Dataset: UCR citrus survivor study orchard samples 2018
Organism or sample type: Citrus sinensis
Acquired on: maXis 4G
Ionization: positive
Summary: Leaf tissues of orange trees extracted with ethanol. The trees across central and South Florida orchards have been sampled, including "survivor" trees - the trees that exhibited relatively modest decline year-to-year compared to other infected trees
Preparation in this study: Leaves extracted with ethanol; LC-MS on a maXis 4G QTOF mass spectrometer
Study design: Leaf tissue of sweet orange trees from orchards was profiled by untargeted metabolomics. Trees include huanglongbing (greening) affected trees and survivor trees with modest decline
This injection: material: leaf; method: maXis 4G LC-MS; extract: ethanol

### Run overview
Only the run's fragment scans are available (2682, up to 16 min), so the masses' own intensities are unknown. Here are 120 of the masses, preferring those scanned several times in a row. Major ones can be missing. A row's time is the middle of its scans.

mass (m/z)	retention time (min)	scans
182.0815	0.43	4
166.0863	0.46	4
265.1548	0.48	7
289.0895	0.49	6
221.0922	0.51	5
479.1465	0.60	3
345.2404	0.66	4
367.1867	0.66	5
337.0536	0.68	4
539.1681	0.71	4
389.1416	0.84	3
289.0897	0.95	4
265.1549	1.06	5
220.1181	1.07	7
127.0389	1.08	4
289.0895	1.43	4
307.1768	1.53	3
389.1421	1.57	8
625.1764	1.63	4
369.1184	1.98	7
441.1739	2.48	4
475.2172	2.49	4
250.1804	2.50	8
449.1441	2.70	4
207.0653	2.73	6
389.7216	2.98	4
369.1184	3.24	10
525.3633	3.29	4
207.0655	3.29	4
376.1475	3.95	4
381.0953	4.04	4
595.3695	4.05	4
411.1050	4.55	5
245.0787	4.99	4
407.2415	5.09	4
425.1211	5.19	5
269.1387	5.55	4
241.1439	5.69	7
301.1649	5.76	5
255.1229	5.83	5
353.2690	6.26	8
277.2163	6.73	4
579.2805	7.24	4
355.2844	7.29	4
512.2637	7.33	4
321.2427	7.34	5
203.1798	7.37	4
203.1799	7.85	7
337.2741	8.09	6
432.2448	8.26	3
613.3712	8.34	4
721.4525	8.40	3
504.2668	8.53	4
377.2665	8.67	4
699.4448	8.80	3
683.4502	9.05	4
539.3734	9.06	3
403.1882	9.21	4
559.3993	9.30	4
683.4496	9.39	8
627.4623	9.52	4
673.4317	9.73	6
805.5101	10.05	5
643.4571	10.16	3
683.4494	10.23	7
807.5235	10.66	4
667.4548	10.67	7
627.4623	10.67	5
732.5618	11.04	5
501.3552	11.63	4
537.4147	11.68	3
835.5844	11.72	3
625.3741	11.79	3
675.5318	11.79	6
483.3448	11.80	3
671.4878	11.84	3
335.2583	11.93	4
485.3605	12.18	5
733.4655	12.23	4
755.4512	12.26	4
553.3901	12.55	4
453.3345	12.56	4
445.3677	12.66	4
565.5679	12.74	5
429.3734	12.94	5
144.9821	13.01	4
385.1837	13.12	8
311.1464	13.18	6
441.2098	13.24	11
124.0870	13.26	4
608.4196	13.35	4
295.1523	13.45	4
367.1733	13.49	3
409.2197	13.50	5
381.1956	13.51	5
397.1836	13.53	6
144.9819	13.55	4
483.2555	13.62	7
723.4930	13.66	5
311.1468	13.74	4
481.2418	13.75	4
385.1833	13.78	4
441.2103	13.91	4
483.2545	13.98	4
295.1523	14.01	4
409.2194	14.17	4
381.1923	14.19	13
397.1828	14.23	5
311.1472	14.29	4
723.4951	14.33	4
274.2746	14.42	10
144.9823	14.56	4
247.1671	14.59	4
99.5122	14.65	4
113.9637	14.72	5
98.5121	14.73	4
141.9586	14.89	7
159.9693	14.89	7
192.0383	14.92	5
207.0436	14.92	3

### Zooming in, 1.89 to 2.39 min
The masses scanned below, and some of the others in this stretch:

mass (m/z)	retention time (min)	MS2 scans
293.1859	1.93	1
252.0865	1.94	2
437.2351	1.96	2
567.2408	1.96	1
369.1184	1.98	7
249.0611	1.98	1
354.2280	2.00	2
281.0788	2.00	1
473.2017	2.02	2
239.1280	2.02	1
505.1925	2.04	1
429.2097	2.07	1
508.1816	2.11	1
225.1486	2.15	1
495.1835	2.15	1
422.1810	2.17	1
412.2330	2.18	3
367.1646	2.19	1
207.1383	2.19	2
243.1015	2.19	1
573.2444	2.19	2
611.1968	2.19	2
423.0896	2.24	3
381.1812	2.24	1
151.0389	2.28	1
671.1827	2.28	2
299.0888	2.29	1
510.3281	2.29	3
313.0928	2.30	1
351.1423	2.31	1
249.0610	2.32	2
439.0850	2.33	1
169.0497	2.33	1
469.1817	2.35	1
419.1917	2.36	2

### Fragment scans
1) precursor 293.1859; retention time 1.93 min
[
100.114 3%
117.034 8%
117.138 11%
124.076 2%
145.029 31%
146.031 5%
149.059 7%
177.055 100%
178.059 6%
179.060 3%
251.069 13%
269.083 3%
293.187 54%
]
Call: Likely formula C16H24N2O3 ([M+H]+, ion C16H25N2O3+). Confidence 0.80. Class: Cinnamic acids and derivatives. A better scan would help confirm this.
Peaks: 293.187: C16H25N2O3+ precursor; 177.055: C10H9O3+; 149.059: C9H9O2+; 117.138: C6H17N2+; 117.034: C8H5O+
Chance of each structure for C16H24N2O3 [M+H]+: COc1cc(C=CC(=O)NCCCCCCN)ccc1O (in silico), p=6%; CNCCCCCNC(=O)C=Cc1ccc(O)c(OC)c1 (in silico), p=4%; something else, p=90%

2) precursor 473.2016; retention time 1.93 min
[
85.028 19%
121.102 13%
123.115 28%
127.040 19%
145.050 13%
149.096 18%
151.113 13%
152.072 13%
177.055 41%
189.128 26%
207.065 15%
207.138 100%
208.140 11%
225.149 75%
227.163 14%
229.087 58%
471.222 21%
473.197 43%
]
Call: Likely formula C22H32O11 ([M+H]+, ion C22H33O11+). A better scan would help confirm this. Confidence 0.72.
Peaks: 473.197: C22H33O11+ precursor; 225.149: C13H21O3+; 207.138: C13H19O2+; 207.065: C11H11O4+; 177.055: C10H9O3+; 151.113: C10H15O+; 149.096: C10H13O+; 145.050: C6H9O4+; 85.028: C4H5O2+

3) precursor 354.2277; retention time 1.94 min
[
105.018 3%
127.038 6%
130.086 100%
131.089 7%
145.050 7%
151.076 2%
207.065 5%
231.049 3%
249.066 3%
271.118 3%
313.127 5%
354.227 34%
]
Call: Ion formula probably C19H32NO5+. A better scan would help confirm this. Confidence 0.87.
Peaks: 354.227: C19H32NO5+ precursor; 145.050: C6H9O4+; 130.086: C6H12NO2+; 127.038: C6H7O3+
Chance of each structure for C19H31NO5 [M+H]+: CCC1(OC(=O)C2CCN(C(=O)OC3(C)CCCC3)CC2)CCCO1, p=11%; something else, p=89%

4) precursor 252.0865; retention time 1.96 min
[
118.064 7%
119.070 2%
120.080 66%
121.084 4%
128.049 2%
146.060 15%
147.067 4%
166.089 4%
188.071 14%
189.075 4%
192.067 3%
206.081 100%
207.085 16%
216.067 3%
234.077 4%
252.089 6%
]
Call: [M+H]+ of C12H13NO5, probably n-carboxyacetyl-d-phenylalanine, O=C(O)CC(=O)NC(Cc1ccccc1)C(=O)O. Confidence 0.73. Class: Carboxylic acids and derivatives.
Peaks: 252.089: C12H14NO5+ precursor; 206.081: C11H12NO3+; 188.071: C11H10NO2+; 146.060: C9H8NO+; 120.080: C8H10N+ phenylalanine immonium; 118.064: C8H8N+
Chance of each structure for C12H13NO5 [M+H]+: n-carboxyacetyl-d-phenylalanine, O=C(O)CC(=O)NC(Cc1ccccc1)C(=O)O, p=73%; something else, p=27%

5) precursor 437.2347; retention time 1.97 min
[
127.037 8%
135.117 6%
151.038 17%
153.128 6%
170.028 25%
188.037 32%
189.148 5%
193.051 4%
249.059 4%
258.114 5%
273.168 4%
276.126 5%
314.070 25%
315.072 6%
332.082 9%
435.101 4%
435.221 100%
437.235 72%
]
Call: By mass alone: 153.128 C10H17O+, 135.117 C10H15+. No confident formula. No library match.

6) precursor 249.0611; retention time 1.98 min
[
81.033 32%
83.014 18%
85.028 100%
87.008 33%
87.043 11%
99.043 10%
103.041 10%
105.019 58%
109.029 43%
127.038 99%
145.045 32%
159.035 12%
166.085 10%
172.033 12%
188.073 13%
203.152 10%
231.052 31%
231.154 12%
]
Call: Ion formula probably C9H13O8+. Confidence 0.83.
Peaks: 127.038: C6H7O3+; 109.029: C6H5O2+; 105.019: C3H5O4+; 87.043: C4H7O2+; 87.008: C3H3O3+; 85.028: C4H5O2+; 81.033: C5H5O+

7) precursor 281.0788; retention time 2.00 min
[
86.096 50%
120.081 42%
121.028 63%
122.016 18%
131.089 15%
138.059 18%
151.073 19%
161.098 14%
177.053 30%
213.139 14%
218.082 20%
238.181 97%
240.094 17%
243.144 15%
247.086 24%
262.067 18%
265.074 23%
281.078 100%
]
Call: By mass alone: 120.081 C8H10N+, 86.096 C5H12N+. No confident formula. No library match.

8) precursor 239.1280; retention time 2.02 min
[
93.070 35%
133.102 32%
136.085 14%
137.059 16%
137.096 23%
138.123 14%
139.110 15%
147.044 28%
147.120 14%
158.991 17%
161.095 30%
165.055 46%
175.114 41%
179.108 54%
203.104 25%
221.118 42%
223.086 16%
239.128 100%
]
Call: Ion formula probably C13H19O4+.

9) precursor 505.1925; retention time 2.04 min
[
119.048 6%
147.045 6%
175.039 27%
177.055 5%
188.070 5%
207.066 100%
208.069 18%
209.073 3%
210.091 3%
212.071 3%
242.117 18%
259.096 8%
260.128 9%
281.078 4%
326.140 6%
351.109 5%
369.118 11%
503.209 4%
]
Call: Tentatively COc1cc(C=CC(=O)OCC2OC(OCC(O)C(C)(O)CO)C(O)C(O)C2O)cc(OC)c1O or a related isomer (C22H32O13, [M+H]+). Confidence 0.51. Class: Fatty Acyls.
Peaks: 369.118: C17H21O9+; 259.096: C15H15O4+; 207.066: C11H11O4+; 177.055: C10H9O3+; 175.039: C10H7O3+; 147.045: C9H7O2+; 119.048: C8H7O+
Chance of each structure for C22H32O13 [M+H]+: COc1cc(C=CC(=O)OCC2OC(OCC(O)C(C)(O)CO)C(O)C(O)C2O)cc(OC)c1O, p=26%; COc1cc(C=CC(=O)OCC2OC(OCC(C)(O)C(O)CO)C(O)C(O)C2O)cc(OC)c1O, p=9%; something else, p=65%

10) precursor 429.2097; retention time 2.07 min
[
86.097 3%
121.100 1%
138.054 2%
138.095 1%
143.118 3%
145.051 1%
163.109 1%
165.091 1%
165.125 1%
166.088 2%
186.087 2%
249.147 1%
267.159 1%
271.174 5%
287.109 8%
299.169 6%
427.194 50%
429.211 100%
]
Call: By mass alone: 143.118 C7H15N2O+, 86.097 C5H12N+. No confident formula. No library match.

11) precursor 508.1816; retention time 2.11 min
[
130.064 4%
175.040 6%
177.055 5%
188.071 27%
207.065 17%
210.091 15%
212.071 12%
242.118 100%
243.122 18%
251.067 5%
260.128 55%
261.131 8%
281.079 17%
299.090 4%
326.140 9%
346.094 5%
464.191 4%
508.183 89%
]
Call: Likely formula C24H29NO11 ([M+H]+, ion C24H30NO11+). Confidence 0.90.
Peaks: 508.183: C24H30NO11+ precursor; 464.191: C23H30NO9+; 299.090: C17H15O5+; 260.128: C15H18NO3+; 242.118: C15H16NO2+; 212.071: C13H10NO2+; 210.091: C14H12NO+; 207.065: C11H11O4+; 188.071: C11H10NO2+; 177.055: C10H9O3+; 175.040: C10H7O3+

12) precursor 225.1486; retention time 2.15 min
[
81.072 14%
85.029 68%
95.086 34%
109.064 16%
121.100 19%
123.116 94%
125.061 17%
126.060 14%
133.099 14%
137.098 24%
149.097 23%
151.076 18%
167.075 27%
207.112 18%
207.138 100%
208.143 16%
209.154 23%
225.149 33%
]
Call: Ion formula C13H21O3+; adduct and structure open.

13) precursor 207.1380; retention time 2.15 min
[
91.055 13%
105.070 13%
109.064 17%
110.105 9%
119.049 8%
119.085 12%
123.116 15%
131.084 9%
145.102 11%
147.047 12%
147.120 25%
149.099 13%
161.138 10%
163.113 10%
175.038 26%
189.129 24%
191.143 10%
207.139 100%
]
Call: Ion formula C13H19O2+; adduct and structure open.

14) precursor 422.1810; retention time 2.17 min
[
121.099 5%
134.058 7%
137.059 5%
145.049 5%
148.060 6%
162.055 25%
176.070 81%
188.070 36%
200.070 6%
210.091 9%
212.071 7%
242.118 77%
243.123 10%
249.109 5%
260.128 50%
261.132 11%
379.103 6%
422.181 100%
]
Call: Likely formula C21H27NO8 ([M+H]+, ion C21H28NO8+). A better scan would help confirm this. Confidence 0.92.
Peaks: 422.181: C21H28NO8+ precursor; 260.128: C15H18NO3+; 242.118: C15H16NO2+; 212.071: C13H10NO2+; 210.091: C14H12NO+; 200.070: C12H10NO2+; 188.070: C11H10NO2+; 176.070: C10H10NO2+; 162.055: C9H8NO2+; 148.060: C5H10NO4+; 145.049: C6H9O4+; 137.059: C8H9O2+

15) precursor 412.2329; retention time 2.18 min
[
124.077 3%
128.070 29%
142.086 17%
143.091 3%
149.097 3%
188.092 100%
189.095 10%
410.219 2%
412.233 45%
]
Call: Ion formula probably C21H34NO7+. A better scan would help confirm this. Confidence 0.80.
Peaks: 412.233: C21H34NO7+ precursor; 188.092: C8H14NO4+; 142.086: C7H12NO2+; 128.070: C6H10NO2+
Chance of each structure for C21H33NO7 [M+H]+: C=C(CC(=O)OCCCCCCCC)C(=O)OC(C)C(=O)N1CCCC1C(=O)O, p=10%; C=C(CC(=O)OCCCCCCCC)C(=O)OC(C)C(=O)OC(=O)C1CCCN1, p=3%; something else, p=87%

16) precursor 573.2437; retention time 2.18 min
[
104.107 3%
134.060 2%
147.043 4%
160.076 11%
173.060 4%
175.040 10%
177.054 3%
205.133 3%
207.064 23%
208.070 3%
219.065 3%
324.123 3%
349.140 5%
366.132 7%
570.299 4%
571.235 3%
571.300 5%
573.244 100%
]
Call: Ion formula probably C29H37N2O10+. A better scan would help confirm this. Confidence 0.73.
Peaks: 573.244: C29H37N2O10+ precursor; 366.132: C18H22O8+•; 349.140: C17H21N2O6+; 324.123: C19H18NO4+; 219.065: C12H11O4+; 207.064: C11H11O4+; 205.133: C12H17N2O+; 177.054: C10H9O3+; 173.060: C11H9O2+; 160.076: C10H10NO+; 147.043: C9H7O2+; 134.060: C8H8NO+; 104.107: C5H14NO+

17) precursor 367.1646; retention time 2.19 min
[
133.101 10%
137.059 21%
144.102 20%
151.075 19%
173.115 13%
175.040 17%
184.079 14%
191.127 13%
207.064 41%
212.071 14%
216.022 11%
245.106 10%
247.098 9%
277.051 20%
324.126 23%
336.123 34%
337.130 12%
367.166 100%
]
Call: Ion formula probably C21H23N2O4+. A better scan would help confirm this.

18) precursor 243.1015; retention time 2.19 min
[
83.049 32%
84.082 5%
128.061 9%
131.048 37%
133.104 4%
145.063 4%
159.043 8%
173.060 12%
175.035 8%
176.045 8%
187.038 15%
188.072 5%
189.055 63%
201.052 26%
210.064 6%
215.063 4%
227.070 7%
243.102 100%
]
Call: Likely formula C15H14O3 ([M+H]+, ion C15H15O3+). Confidence 0.72.
Peaks: 243.102: C15H15O3+ precursor; 227.070: C14H11O3+; 189.055: C11H9O3+; 187.038: C11H7O3+; 173.060: C11H9O2+; 159.043: C10H7O2+; 83.049: C5H7O+
Chance of each structure: Auraptenol, C=C(C)C(O)Cc1c(OC)ccc2ccc(=O)oc12 as [M+H-H2O]+, p=19%; 7-methoxy-8-(3-methylcyclobut-2-en-1-yl)chromen-2-one, COc1ccc2ccc(=O)oc2c1C1C=C(C)C1 as [M+H]+, p=5%; Meranzin, COc1ccc2ccc(=O)oc2c1CC(O)C(C)(C)O as [M+H-2H2O]+, p=4%; 8-(2,3-dihydroxypentyl)-7-methoxychromen-2-one, CCC(O)C(O)Cc1c(OC)ccc2ccc(=O)oc12 as [M+H-2H2O]+, p=4%; something else, p=68%

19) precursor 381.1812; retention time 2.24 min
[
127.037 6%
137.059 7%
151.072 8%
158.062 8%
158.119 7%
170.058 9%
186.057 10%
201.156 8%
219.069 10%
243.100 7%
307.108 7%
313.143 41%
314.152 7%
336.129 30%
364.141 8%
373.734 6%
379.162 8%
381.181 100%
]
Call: Ion formula probably C22H25N2O4+.

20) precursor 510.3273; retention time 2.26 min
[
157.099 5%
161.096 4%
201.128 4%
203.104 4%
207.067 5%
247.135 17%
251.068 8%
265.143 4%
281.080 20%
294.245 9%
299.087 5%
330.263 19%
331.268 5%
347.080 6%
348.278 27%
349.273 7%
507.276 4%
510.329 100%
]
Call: Ion formula C24H48NO10+; adduct and structure open. A better scan would help confirm this.

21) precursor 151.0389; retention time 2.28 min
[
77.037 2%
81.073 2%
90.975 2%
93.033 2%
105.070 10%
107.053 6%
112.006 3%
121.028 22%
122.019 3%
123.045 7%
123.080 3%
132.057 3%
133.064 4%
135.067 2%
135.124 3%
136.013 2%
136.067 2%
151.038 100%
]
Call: Ion formula C8H7O3+; adduct and structure open.

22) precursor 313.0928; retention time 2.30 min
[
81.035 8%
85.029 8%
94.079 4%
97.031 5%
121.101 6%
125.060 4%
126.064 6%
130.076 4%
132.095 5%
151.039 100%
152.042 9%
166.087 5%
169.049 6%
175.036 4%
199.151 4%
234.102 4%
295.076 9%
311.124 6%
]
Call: Ion formula probably C14H17O8+. May be an in-source fragment. Confidence 0.72.
Peaks: 169.049: C8H9O4+; 151.039: C8H7O3+; 125.060: C7H9O2+; 121.101: C9H13+; 85.029: C4H5O2+

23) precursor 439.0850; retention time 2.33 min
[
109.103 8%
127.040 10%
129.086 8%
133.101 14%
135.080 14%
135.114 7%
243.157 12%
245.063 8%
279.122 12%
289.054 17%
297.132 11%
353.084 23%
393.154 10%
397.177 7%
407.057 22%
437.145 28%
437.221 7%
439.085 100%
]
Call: Ion formula probably C17H20NaO12+.

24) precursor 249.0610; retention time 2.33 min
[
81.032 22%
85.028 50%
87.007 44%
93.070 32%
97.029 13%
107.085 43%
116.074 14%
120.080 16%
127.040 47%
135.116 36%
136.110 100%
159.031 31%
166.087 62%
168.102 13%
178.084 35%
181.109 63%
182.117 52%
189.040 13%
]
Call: Losses from the precursor: C2H4O2 to 189.040. By mass alone: 85.028 C4H5O2+. No confident formula. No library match.

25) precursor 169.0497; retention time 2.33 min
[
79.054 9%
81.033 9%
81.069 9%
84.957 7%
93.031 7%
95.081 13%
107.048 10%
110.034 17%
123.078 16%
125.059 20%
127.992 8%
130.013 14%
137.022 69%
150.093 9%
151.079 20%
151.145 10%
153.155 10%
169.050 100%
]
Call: Likely formula C8H8O4 ([M+H]+, ion C8H9O4+).

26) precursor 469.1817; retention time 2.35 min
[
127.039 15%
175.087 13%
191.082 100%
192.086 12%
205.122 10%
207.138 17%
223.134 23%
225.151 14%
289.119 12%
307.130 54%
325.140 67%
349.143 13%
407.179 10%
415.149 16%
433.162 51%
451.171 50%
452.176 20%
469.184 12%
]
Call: Losses from the precursor: H2O to 451.171, 3 H2O to 415.149, C6H10O5 to 307.130. By mass alone: 127.039 C6H7O3+. No confident formula. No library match.

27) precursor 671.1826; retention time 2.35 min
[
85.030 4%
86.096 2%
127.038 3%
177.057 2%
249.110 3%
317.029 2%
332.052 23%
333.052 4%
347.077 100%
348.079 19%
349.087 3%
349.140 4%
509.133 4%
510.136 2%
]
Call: Likely formula C29H34O18 ([M+H]+, ion C29H35O18+). Confidence 0.96.
Peaks: 347.077: C17H15O8+; 332.052: C16H12O8+•
Chance of each structure for C29H34O18 [M+H]+: COc1cc(-c2oc3cc(O)c(OC)c(O)c3c(=O)c2OC2OC(COC3OC(CO)C(O)C(O)C3O)C(O)C(O)C2O)ccc1O, p=8%; Limocitrin 3-O-sophoroside, COc1cc(-c2oc3c(OC)c(O)cc(O)c3c(=O)c2OC2OC(CO)C(O)C(O)C2OC2OC(CO)C(O)C(O)C2O)ccc1O, p=3%; COc1cc(-c2oc3c(OC)c(O)cc(O)c3c(=O)c2OC2OC(COC3OC(CO)C(O)C(O)C3O)C(O)C(O)C2O)ccc1O (in silico), p=3%; something else, p=86%

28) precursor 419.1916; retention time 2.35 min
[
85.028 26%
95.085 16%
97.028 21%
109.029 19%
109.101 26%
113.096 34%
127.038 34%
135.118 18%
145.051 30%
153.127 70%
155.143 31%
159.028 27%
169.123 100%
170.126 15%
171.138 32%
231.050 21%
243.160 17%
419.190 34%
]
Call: Likely formula C19H30O10 ([M+H]+, ion C19H31O10+). A better scan would help confirm this. Confidence 0.71.
Peaks: 419.190: C19H31O10+ precursor; 243.160: C13H23O4+; 231.050: C9H11O7+; 171.138: C10H19O2+; 159.028: C6H7O5+; 155.143: C10H19O+; 153.127: C10H17O+; 113.096: C7H13O+; 109.101: C8H13+; 109.029: C6H5O2+; 97.028: C5H5O2+; 95.085: C7H11+; 85.028: C4H5O2+

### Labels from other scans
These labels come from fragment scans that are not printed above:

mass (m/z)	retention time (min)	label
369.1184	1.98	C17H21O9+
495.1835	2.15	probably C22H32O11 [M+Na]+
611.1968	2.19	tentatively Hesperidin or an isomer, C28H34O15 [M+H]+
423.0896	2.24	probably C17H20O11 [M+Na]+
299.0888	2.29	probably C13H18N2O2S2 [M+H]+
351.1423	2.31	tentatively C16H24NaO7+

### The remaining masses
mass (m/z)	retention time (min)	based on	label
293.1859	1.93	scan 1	probably C16H24N2O3 [M+H]+
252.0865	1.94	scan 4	likely n-carboxyacetyl-d-phenylalanine, C12H13NO5 [M+H]+
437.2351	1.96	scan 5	not assigned
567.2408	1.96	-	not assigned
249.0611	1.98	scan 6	tentatively C9H13O8+
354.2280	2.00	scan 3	tentatively C19H32NO5+
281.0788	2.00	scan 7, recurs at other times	not assigned (perhaps background, or a peak's tail)
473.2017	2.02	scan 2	probably C22H32O11 [M+H]+
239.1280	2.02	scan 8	tentatively C13H19O4+
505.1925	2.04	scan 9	tentatively COc1cc(C=CC(=O)OCC2OC(OCC(O)C(C)(O)CO)C(O)C(O)C2O)cc(OC)c1O or an isomer, C22H32O13 [M+H]+
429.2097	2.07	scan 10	not assigned
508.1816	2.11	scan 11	probably C24H29NO11 [M+H]+
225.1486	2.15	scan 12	probably C13H21O3+
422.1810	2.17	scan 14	probably C21H27NO8 [M+H]+
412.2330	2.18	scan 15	tentatively C21H34NO7+
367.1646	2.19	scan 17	tentatively C21H23N2O4+
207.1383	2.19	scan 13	probably C13H19O2+
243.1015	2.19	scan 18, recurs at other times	probably C15H14O3 [M+H]+ (perhaps background, or a peak's tail)
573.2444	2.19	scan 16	tentatively C29H37N2O10+
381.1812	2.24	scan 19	tentatively C22H25N2O4+
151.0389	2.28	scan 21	probably C8H7O3+
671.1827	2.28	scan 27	probably C29H34O18 [M+H]+
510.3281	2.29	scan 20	probably C24H48NO10+
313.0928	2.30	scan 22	tentatively C14H17O8+
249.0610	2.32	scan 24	not assigned
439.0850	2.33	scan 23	tentatively C17H20NaO12+
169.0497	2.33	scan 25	probably C8H8O4 [M+H]+
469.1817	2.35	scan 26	not assigned
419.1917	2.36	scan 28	probably C19H30O10 [M+H]+